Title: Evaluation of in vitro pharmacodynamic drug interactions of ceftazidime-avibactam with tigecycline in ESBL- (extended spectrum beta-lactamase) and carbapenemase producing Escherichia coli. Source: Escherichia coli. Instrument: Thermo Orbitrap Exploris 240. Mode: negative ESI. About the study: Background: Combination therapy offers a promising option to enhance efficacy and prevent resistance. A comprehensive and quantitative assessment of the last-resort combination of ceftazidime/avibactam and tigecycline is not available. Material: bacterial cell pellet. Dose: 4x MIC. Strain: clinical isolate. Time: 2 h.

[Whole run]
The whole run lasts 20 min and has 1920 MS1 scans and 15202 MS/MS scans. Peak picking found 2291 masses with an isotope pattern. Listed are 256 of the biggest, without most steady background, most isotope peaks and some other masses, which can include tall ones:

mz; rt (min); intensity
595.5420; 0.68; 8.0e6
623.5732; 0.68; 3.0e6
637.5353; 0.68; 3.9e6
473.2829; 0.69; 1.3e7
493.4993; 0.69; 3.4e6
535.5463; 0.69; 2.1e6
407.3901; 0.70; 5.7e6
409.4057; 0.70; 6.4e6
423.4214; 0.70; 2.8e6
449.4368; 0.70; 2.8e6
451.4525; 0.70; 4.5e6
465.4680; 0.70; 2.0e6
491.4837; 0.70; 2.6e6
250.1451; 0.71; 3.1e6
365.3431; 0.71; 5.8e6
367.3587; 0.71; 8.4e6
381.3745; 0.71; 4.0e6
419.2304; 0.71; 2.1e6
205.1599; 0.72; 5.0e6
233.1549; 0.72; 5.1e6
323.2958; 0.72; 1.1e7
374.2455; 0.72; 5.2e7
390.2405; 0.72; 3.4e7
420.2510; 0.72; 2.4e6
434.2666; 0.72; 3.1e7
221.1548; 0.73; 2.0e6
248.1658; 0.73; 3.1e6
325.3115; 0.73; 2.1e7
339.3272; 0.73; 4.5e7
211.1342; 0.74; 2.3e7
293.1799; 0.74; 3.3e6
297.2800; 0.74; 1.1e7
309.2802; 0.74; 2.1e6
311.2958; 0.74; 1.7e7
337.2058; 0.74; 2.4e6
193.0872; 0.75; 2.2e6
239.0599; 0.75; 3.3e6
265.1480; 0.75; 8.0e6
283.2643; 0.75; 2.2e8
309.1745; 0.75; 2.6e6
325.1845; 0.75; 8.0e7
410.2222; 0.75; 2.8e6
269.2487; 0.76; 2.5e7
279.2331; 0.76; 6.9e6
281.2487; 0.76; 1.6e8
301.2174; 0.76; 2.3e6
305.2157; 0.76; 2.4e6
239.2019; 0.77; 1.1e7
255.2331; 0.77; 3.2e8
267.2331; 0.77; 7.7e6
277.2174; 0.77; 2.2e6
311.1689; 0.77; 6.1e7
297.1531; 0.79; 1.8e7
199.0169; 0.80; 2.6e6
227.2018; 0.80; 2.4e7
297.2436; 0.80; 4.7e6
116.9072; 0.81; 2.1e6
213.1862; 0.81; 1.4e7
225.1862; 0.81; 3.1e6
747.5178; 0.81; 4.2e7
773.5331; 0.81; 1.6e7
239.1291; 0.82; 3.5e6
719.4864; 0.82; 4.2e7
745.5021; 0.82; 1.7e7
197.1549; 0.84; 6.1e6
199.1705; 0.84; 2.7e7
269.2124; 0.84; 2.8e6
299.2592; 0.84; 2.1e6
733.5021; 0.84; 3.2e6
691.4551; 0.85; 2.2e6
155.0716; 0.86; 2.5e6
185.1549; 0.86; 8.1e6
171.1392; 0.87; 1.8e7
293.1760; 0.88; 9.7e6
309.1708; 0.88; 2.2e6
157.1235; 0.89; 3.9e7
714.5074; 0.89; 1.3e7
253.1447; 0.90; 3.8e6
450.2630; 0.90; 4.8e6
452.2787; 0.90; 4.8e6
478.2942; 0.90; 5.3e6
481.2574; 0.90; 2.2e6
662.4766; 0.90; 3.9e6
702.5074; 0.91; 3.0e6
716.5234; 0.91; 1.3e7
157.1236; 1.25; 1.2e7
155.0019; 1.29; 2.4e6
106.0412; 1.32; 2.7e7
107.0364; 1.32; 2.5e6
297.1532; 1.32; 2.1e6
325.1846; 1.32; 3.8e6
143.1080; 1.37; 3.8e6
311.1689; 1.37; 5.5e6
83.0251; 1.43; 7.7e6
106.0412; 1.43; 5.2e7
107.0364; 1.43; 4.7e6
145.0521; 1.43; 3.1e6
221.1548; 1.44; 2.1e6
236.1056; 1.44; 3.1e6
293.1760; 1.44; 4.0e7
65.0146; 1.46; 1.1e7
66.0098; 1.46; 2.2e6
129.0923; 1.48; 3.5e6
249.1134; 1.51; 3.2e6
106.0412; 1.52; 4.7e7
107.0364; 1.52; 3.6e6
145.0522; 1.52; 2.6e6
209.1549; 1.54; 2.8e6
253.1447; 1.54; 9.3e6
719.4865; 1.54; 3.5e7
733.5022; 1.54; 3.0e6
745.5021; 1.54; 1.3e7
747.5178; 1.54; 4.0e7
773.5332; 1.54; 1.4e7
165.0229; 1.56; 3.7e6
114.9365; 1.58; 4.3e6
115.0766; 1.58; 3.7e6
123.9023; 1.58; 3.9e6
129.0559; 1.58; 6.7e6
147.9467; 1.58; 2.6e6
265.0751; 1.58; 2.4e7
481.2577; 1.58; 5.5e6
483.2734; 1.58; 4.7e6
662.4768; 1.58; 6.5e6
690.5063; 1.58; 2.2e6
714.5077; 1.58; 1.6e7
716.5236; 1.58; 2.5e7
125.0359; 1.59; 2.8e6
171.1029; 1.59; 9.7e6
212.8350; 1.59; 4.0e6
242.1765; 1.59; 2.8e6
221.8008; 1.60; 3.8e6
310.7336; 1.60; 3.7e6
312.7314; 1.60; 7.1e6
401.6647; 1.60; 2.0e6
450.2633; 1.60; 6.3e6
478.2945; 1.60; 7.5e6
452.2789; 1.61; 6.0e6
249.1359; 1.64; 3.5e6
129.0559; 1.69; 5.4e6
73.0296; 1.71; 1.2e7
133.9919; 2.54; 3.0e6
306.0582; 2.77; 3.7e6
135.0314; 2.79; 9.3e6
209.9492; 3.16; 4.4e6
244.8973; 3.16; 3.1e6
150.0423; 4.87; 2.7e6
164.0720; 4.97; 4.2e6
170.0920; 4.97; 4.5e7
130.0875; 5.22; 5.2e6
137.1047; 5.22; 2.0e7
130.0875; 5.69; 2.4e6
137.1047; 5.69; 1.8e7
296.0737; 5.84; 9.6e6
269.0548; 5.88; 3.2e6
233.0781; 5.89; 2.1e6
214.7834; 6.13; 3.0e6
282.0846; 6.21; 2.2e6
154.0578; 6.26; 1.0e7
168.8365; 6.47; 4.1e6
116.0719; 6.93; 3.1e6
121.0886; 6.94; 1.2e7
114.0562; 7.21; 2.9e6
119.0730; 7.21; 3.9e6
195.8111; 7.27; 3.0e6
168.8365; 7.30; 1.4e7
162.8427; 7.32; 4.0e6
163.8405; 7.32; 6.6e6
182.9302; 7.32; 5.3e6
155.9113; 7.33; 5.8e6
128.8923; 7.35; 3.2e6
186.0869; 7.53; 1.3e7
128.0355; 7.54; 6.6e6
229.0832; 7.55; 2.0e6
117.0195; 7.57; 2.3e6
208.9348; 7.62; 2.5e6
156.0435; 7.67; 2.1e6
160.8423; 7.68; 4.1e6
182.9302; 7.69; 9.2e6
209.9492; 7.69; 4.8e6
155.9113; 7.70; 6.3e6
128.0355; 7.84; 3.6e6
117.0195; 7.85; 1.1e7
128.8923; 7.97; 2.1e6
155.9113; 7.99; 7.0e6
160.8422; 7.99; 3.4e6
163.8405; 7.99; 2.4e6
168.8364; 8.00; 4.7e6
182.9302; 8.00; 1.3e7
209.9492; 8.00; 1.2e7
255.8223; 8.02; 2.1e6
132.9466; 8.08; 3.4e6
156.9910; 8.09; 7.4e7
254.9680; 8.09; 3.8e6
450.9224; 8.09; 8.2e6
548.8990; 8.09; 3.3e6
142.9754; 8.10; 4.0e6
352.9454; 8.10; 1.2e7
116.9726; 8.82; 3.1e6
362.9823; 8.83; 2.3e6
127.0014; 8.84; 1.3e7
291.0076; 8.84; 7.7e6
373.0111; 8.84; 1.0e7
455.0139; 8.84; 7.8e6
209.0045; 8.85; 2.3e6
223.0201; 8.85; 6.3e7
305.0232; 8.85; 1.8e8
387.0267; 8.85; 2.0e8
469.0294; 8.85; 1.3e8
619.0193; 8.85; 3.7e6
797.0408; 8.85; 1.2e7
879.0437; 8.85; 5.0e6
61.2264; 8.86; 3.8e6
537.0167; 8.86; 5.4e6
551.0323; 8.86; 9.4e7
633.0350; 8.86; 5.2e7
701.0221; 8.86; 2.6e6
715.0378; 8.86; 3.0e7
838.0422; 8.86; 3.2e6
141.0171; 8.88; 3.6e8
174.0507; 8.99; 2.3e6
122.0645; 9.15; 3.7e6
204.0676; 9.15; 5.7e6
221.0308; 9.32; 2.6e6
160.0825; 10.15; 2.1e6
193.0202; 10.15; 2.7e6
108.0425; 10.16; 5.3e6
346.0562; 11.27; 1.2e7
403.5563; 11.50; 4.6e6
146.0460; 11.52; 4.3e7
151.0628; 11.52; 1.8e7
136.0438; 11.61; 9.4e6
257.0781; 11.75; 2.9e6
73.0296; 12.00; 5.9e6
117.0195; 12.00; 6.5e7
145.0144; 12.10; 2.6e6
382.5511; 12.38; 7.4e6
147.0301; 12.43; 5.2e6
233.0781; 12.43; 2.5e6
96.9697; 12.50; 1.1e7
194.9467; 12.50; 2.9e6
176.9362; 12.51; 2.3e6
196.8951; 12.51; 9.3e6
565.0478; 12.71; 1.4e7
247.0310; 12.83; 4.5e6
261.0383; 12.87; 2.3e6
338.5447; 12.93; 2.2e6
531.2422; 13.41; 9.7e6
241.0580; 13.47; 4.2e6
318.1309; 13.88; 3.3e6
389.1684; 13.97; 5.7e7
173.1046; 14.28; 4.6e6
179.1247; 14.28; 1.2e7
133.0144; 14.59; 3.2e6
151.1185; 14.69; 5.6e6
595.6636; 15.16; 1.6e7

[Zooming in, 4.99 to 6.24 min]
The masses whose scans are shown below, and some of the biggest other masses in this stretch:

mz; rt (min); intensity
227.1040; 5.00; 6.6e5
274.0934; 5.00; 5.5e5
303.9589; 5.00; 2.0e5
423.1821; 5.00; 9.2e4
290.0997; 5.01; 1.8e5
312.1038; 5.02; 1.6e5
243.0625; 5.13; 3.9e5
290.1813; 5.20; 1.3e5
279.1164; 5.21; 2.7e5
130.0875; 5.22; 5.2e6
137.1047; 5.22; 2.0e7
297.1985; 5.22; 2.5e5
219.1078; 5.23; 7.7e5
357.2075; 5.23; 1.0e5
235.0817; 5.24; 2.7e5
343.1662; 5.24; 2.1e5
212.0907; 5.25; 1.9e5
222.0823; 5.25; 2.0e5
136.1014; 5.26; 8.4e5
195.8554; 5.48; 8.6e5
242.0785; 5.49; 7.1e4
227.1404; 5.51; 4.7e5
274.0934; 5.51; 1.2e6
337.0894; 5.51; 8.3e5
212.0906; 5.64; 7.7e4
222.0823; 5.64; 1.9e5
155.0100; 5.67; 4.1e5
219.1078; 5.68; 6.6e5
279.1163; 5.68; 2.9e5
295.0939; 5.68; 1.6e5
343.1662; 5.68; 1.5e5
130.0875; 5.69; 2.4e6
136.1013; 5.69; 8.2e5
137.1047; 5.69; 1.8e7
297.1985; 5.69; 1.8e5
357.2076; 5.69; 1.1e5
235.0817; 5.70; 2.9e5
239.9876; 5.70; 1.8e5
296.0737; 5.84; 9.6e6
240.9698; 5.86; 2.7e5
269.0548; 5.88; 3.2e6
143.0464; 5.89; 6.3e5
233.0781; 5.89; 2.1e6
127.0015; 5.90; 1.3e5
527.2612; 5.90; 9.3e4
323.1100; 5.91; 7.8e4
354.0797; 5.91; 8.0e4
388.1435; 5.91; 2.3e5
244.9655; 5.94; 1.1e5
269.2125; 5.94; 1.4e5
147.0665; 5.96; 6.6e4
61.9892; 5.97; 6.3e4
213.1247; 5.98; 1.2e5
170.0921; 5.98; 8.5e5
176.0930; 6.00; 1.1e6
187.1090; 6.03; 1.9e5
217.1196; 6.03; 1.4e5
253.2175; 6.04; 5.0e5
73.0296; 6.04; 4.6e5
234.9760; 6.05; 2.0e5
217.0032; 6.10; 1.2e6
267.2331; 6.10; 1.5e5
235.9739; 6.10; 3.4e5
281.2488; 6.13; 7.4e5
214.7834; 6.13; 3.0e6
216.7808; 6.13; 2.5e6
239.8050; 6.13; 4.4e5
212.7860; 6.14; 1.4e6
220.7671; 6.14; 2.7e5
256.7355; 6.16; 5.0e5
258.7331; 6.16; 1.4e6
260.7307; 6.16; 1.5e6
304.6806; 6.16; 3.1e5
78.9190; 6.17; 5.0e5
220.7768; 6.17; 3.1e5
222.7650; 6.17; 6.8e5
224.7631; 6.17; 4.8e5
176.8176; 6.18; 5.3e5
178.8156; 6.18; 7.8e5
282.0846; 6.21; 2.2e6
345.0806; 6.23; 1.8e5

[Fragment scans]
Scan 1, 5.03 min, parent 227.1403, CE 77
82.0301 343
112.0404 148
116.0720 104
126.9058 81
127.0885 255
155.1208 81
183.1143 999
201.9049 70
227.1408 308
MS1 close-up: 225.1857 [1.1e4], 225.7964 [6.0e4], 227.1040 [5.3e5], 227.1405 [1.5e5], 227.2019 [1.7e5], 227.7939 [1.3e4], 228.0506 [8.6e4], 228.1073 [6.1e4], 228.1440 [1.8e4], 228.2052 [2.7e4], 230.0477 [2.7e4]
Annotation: C11H19N2O3-; most likely C11H20N2O3 as [M-H]-. No structure assigned. Estimated probability 0.97.
Assigned peaks: 227.1408 = C11H19N2O3- precursor | 183.1143 = C9H15N2O2- (C2H4O lost) | 127.0885 = C6H11N2O- | 116.0720 = C5H10NO2- | 112.0404 = C5H6NO2- | 82.0301 = C4H4NO-

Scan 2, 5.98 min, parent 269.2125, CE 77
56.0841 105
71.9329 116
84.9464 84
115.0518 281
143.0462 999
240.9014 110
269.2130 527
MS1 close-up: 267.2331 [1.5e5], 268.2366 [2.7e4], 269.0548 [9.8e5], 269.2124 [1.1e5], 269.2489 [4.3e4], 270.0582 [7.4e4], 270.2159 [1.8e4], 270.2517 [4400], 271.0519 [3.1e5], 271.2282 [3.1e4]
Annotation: Ion formula probably C16H29O3-. This scan alone may not settle the call. Much of the strong signal is not assigned to this ion. The spectrum may be mixed.

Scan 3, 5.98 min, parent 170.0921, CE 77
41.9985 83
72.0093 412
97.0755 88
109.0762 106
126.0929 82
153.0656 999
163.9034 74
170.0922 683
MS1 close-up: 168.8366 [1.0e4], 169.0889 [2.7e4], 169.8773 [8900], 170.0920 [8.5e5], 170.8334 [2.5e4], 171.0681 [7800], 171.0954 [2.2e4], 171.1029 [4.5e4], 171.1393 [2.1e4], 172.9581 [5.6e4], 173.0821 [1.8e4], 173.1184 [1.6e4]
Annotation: Precursor loses NH3 to 153.0656.

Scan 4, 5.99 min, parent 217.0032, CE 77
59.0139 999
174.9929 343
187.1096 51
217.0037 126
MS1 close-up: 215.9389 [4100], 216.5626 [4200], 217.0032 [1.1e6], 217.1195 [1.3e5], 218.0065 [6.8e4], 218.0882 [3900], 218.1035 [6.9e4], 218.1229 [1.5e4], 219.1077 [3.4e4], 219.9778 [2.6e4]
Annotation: Ion formula probably C4H9O8S-. This ion alone may not settle the call. Estimated probability 0.57.
Assigned peaks: 217.0037 = C4H9O8S- precursor | 174.9929 = C2H7O7S- (C2H2O lost) | 59.0139 = C2H3O2-

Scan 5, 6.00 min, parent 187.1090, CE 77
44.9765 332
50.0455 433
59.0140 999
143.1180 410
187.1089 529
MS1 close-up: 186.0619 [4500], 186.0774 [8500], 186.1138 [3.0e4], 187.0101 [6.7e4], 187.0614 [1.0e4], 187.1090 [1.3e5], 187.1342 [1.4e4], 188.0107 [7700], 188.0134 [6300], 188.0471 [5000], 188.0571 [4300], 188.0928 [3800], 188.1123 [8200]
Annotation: C8H15N2O3-; most likely C8H16N2O3 as [M-H]-. No structure assigned.

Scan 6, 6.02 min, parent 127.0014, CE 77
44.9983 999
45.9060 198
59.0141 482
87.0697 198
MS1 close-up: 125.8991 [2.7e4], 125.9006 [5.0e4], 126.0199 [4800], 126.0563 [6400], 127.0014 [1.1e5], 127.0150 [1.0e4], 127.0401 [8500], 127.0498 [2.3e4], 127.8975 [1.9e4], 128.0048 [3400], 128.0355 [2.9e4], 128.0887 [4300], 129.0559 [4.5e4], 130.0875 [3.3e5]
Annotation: Likely salt cluster ion: C3H4O4Na-. This scan alone may not settle the call. Estimated probability 0.95.

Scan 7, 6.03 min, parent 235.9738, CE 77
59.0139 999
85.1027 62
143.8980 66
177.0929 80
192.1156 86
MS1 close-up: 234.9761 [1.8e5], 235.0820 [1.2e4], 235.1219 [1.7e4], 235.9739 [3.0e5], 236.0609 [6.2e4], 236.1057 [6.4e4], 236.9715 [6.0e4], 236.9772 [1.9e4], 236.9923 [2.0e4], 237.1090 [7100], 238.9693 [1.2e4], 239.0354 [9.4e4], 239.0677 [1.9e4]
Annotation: No annotation.

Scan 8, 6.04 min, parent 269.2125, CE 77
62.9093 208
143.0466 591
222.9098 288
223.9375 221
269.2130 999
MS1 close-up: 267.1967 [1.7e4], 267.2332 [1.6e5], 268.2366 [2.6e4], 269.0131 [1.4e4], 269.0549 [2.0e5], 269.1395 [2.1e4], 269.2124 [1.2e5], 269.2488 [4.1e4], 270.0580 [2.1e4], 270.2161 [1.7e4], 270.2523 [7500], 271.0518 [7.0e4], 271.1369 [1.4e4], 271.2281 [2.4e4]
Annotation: The ion is C16H29O3-. This scan alone may not settle the call. The spectrum may be mixed.

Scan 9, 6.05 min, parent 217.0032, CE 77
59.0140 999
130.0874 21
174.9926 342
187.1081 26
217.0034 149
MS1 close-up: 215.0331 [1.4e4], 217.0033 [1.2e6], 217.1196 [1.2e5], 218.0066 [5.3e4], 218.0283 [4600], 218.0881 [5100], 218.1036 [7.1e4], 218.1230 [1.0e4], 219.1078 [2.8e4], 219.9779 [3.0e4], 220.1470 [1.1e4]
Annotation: Ion formula probably C4H9O8S-. This ion alone may not settle the call. Estimated probability 0.61.
Assigned peaks: 217.0034 = C4H9O8S- precursor | 174.9926 = C2H7O7S- (C2H2O lost) | 59.0140 = C2H3O2-

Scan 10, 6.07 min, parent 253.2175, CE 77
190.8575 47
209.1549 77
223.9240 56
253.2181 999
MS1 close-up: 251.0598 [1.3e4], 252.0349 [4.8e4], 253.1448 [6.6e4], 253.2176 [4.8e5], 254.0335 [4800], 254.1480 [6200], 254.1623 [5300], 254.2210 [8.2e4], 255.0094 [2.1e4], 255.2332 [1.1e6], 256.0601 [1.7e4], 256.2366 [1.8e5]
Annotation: C16H29O2-; most likely C16H30O2 as [M-H]-. No structure assigned.

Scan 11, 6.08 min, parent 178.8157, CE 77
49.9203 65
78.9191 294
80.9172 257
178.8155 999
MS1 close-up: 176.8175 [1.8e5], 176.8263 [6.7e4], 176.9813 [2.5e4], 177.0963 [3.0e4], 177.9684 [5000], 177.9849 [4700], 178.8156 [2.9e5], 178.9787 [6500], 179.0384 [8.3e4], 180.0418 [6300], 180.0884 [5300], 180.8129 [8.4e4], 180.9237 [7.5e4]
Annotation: Likely inorganic or metal-containing ion. This scan alone may not settle the call. Estimated probability 0.69.

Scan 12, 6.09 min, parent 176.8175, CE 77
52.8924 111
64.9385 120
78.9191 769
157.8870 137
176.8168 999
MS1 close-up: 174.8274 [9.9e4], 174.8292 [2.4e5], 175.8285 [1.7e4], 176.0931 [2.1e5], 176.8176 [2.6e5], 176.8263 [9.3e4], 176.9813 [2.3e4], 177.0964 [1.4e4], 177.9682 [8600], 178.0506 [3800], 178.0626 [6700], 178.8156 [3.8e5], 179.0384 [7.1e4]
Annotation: Likely inorganic or metal-containing ion. Estimated probability 0.65.

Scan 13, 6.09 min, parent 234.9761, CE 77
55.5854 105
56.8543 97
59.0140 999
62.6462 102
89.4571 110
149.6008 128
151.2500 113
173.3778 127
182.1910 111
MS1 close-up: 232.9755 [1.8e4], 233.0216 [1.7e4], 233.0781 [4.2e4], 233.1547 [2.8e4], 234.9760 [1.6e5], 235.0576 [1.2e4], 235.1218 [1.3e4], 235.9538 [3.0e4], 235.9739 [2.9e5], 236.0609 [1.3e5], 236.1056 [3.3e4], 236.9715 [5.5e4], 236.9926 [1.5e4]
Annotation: Likely inorganic or metal-containing ion. This scan alone may not settle the call. Estimated probability 0.78.

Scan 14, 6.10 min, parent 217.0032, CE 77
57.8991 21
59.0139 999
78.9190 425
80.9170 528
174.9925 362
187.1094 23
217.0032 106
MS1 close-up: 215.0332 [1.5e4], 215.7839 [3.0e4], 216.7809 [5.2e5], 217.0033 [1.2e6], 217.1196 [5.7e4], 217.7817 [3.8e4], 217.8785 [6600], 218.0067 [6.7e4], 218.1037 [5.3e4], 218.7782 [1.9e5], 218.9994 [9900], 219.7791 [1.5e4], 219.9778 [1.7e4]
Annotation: Ion formula probably C4H9O8S-. This ion alone may not settle the call. Estimated probability 0.59.
Assigned peaks: 217.0032 = C4H9O8S- precursor | 174.9925 = C2H7O7S- (C2H2O lost) | 59.0139 = C2H3O2-

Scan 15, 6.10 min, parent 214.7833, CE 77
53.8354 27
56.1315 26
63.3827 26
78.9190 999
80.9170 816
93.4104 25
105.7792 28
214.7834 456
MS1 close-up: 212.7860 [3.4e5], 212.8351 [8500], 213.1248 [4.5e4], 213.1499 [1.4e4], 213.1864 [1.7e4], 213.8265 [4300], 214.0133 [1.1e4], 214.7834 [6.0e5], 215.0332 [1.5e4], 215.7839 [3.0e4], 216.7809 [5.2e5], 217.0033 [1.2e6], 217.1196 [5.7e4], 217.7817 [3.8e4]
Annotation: Likely inorganic or metal-containing ion. This scan alone may not settle the call. Estimated probability 0.78.

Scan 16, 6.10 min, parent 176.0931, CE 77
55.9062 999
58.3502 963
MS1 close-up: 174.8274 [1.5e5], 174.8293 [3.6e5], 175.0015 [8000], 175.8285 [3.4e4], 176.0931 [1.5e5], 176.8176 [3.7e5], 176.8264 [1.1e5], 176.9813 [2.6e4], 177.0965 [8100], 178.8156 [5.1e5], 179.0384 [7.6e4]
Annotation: The ion is C7H14NO4-. This scan alone may not settle the call. Much of the strong signal is not assigned to this ion.

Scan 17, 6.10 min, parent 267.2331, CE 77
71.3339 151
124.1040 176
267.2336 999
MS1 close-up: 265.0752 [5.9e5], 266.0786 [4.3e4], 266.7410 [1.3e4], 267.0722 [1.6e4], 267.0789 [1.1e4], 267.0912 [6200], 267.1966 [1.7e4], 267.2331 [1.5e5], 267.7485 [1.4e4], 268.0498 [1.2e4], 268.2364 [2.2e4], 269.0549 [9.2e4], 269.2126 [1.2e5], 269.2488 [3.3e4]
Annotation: The ion is C17H31O2-. This scan alone may not settle the call.

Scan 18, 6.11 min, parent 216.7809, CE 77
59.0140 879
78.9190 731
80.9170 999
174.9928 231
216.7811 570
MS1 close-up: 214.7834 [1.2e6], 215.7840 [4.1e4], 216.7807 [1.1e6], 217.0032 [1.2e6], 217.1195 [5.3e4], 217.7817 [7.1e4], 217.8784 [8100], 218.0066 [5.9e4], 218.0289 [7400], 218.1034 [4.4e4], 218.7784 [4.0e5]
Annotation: Likely inorganic or metal-containing ion. Estimated probability 0.80. The spectrum may be mixed.

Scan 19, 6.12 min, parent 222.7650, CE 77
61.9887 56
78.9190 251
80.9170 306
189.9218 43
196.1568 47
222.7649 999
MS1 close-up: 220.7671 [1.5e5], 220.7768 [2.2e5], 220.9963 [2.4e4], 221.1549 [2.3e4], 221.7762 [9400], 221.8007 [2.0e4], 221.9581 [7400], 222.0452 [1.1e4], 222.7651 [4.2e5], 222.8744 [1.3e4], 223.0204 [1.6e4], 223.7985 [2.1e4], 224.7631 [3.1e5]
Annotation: Likely inorganic or metal-containing ion. This scan alone may not settle the call. Estimated probability 0.78.

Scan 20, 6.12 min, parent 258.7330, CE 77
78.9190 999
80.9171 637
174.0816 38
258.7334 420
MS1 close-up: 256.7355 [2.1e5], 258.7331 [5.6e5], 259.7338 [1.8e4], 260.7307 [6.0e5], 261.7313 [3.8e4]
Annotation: Likely inorganic or metal-containing ion. This scan alone may not settle the call. Estimated probability 0.78.

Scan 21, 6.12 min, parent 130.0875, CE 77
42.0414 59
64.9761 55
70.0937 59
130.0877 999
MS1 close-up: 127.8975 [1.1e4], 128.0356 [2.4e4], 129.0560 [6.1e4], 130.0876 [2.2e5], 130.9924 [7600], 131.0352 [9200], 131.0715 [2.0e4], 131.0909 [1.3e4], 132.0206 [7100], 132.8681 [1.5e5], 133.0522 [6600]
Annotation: The ion is C6H12NO2-.

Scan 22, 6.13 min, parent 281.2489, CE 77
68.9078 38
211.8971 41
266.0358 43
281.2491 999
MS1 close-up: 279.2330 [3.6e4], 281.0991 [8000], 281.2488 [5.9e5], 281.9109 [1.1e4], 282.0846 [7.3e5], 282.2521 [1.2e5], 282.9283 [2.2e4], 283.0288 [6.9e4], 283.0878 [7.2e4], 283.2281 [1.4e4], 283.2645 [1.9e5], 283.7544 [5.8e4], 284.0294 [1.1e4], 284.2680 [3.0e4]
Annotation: The ion is C18H33O2-.

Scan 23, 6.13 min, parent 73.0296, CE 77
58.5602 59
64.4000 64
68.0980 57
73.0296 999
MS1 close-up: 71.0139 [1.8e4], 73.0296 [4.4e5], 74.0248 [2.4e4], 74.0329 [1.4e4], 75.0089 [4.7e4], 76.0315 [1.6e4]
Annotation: The ion is C3H5O2-. This scan alone may not settle the call.

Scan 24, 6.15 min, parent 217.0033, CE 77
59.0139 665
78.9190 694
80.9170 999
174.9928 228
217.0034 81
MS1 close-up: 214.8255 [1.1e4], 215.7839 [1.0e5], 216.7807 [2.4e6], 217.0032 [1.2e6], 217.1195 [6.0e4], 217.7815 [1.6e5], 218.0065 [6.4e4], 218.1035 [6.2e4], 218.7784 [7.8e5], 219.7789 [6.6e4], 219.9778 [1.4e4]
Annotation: Unassigned. The spectrum may be mixed.

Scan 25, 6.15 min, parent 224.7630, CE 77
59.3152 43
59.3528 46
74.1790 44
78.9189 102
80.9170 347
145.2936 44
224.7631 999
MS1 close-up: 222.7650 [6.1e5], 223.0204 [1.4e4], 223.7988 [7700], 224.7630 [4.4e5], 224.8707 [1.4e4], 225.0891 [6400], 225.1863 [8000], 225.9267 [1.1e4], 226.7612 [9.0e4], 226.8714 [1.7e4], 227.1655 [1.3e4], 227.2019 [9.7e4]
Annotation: Likely inorganic or metal-containing ion. This scan alone may not settle the call. Estimated probability 0.78.

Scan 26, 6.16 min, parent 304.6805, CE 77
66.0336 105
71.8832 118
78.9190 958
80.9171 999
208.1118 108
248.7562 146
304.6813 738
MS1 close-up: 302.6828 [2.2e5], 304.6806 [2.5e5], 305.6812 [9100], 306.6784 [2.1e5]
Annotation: Likely inorganic or metal-containing ion. Estimated probability 0.65.

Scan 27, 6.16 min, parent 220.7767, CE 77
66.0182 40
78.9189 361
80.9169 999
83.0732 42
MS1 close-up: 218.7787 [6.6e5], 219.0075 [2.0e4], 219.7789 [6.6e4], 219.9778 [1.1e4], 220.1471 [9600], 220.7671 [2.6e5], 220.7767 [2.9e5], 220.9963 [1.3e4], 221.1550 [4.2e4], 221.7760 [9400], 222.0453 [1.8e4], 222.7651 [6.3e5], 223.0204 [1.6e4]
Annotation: Likely inorganic or metal-containing ion. Estimated probability 0.65. The spectrum may be mixed.

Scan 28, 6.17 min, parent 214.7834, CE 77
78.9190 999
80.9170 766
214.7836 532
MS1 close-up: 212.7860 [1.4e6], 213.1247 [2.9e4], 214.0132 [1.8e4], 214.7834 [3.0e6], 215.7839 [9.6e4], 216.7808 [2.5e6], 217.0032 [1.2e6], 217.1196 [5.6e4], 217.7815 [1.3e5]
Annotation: Likely inorganic or metal-containing ion. This scan alone may not settle the call. Estimated probability 0.78.

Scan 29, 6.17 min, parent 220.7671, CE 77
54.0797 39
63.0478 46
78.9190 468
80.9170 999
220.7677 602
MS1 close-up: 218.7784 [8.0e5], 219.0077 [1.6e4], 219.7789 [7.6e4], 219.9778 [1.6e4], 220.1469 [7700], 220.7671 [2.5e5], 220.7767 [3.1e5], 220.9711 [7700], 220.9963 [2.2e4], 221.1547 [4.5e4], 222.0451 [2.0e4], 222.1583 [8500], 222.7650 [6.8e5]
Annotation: Likely inorganic or metal-containing ion. Estimated probability 0.65. The spectrum may be mixed.

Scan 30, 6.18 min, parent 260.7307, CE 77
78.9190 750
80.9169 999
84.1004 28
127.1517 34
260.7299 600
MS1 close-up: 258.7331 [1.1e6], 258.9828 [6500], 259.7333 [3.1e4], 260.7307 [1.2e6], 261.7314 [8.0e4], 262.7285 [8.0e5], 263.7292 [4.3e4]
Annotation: Likely inorganic or metal-containing ion. Estimated probability 0.65.

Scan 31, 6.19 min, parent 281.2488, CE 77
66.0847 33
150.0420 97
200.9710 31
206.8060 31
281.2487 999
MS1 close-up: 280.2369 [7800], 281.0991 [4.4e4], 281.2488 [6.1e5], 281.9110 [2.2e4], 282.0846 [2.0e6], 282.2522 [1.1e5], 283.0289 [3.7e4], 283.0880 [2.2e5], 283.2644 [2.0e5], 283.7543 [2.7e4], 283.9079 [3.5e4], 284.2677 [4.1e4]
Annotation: The ion is C18H33O2-.

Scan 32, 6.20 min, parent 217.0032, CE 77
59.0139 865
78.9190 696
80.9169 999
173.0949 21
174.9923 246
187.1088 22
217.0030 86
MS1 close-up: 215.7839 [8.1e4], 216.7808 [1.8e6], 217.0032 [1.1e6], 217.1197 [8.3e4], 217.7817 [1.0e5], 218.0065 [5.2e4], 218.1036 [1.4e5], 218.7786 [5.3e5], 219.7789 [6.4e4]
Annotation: No confident match or formula. The spectrum may be mixed.

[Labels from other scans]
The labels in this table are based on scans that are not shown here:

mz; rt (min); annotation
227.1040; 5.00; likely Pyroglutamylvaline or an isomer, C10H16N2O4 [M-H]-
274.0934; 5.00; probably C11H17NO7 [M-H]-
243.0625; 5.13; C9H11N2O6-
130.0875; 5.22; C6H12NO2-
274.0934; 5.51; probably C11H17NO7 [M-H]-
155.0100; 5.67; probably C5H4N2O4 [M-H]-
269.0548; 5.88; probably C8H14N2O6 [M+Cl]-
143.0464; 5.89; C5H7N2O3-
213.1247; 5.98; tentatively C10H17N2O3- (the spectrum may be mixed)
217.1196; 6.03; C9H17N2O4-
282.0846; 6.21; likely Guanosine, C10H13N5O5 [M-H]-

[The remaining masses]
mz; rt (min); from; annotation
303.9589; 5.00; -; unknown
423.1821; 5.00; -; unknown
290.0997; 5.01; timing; probably [M+NO3]- of the molecule that gives 227.1040 (likely Pyroglutamylvaline or an isomer)
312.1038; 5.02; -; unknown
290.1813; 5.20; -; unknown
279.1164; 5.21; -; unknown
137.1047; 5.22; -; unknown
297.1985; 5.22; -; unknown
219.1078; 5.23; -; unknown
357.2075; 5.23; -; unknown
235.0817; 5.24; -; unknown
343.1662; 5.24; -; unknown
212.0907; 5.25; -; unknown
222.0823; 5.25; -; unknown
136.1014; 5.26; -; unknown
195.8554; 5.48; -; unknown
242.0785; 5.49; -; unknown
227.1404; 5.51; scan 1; probably C11H20N2O3 [M-H]-
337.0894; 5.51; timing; probably [M+NO3]- of the molecule that gives 274.0934 (C11H17NO7)
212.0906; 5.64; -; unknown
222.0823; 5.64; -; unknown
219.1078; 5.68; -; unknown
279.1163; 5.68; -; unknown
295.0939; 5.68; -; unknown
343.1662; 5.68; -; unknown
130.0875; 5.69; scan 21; probably C6H12NO2-
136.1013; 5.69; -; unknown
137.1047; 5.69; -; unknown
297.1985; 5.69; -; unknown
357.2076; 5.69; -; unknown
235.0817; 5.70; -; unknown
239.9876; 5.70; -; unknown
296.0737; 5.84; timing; probably [M+NO3]- of the molecule that gives 269.0548 (C8H14N2O6)
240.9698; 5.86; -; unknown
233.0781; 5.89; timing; probably [M-H]- of the molecule that gives 269.0548 (C8H14N2O6)
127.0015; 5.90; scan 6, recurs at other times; probably a salt cluster ion (perhaps background, or a peak's tail)
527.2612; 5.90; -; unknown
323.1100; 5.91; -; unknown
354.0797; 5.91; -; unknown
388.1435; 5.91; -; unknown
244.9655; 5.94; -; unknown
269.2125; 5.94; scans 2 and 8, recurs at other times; tentatively C16H29O3- (the spectrum may be mixed) (perhaps background, or a peak's tail)
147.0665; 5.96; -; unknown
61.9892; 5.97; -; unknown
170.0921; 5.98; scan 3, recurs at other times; unknown (perhaps background, or a peak's tail)
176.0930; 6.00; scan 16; probably C7H14NO4- (the spectrum may be mixed)
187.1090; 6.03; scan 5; probably C8H16N2O3 [M-H]-
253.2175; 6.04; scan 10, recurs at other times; probably C16H30O2 [M-H]- (perhaps background, or a peak's tail)
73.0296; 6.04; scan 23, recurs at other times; probably C3H5O2- (perhaps background, or a peak's tail)
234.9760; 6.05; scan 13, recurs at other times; probably an inorganic or metal-containing ion (perhaps background, or a peak's tail)
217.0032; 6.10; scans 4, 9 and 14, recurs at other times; tentatively C4H9O8S- (perhaps background, or a peak's tail)
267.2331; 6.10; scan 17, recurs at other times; probably C17H31O2- (perhaps background, or a peak's tail)
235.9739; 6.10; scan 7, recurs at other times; unknown (perhaps background, or a peak's tail)
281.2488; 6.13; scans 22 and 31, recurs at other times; probably C18H33O2- (perhaps background, or a peak's tail)
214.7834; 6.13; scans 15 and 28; probably an inorganic or metal-containing ion
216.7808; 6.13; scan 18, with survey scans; probably an isotope peak of 214.7834
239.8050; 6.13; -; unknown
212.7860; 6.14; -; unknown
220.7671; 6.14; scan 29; probably an inorganic or metal-containing ion
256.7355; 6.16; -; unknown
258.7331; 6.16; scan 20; probably an inorganic or metal-containing ion
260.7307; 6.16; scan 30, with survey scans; probably an isotope peak of 258.7331
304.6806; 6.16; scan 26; probably an inorganic or metal-containing ion
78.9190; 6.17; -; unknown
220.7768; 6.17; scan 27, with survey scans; probably an isotope peak of 218.7784
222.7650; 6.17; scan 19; probably an inorganic or metal-containing ion
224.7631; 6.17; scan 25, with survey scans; probably an isotope peak of 222.7650
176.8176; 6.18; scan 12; probably an inorganic or metal-containing ion
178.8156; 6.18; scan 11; probably an inorganic or metal-containing ion
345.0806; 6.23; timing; probably [M+NO3]- of the molecule that gives 282.0846 (likely Guanosine)

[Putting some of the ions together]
- At 5.00 min, 2 masses probably come from one molecule, likely Pyroglutamylvaline or an isomer (C10H16N2O4): 227.1040 [M-H]- and 290.0997 [M+NO3]-.
- At 5.51 min, 2 masses probably come from one molecule, C11H17NO7: 274.0934 [M-H]- and 337.0894 [M+NO3]-.
- At 5.88 min, 3 masses probably come from one molecule, C8H14N2O6: 269.0548 [M+Cl]-, 233.0781 [M-H]- and 296.0737 [M+NO3]-.
- At 6.21 min, 2 masses probably come from one molecule, likely Guanosine (C10H13N5O5): 282.0846 [M-H]- and 345.0806 [M+NO3]-.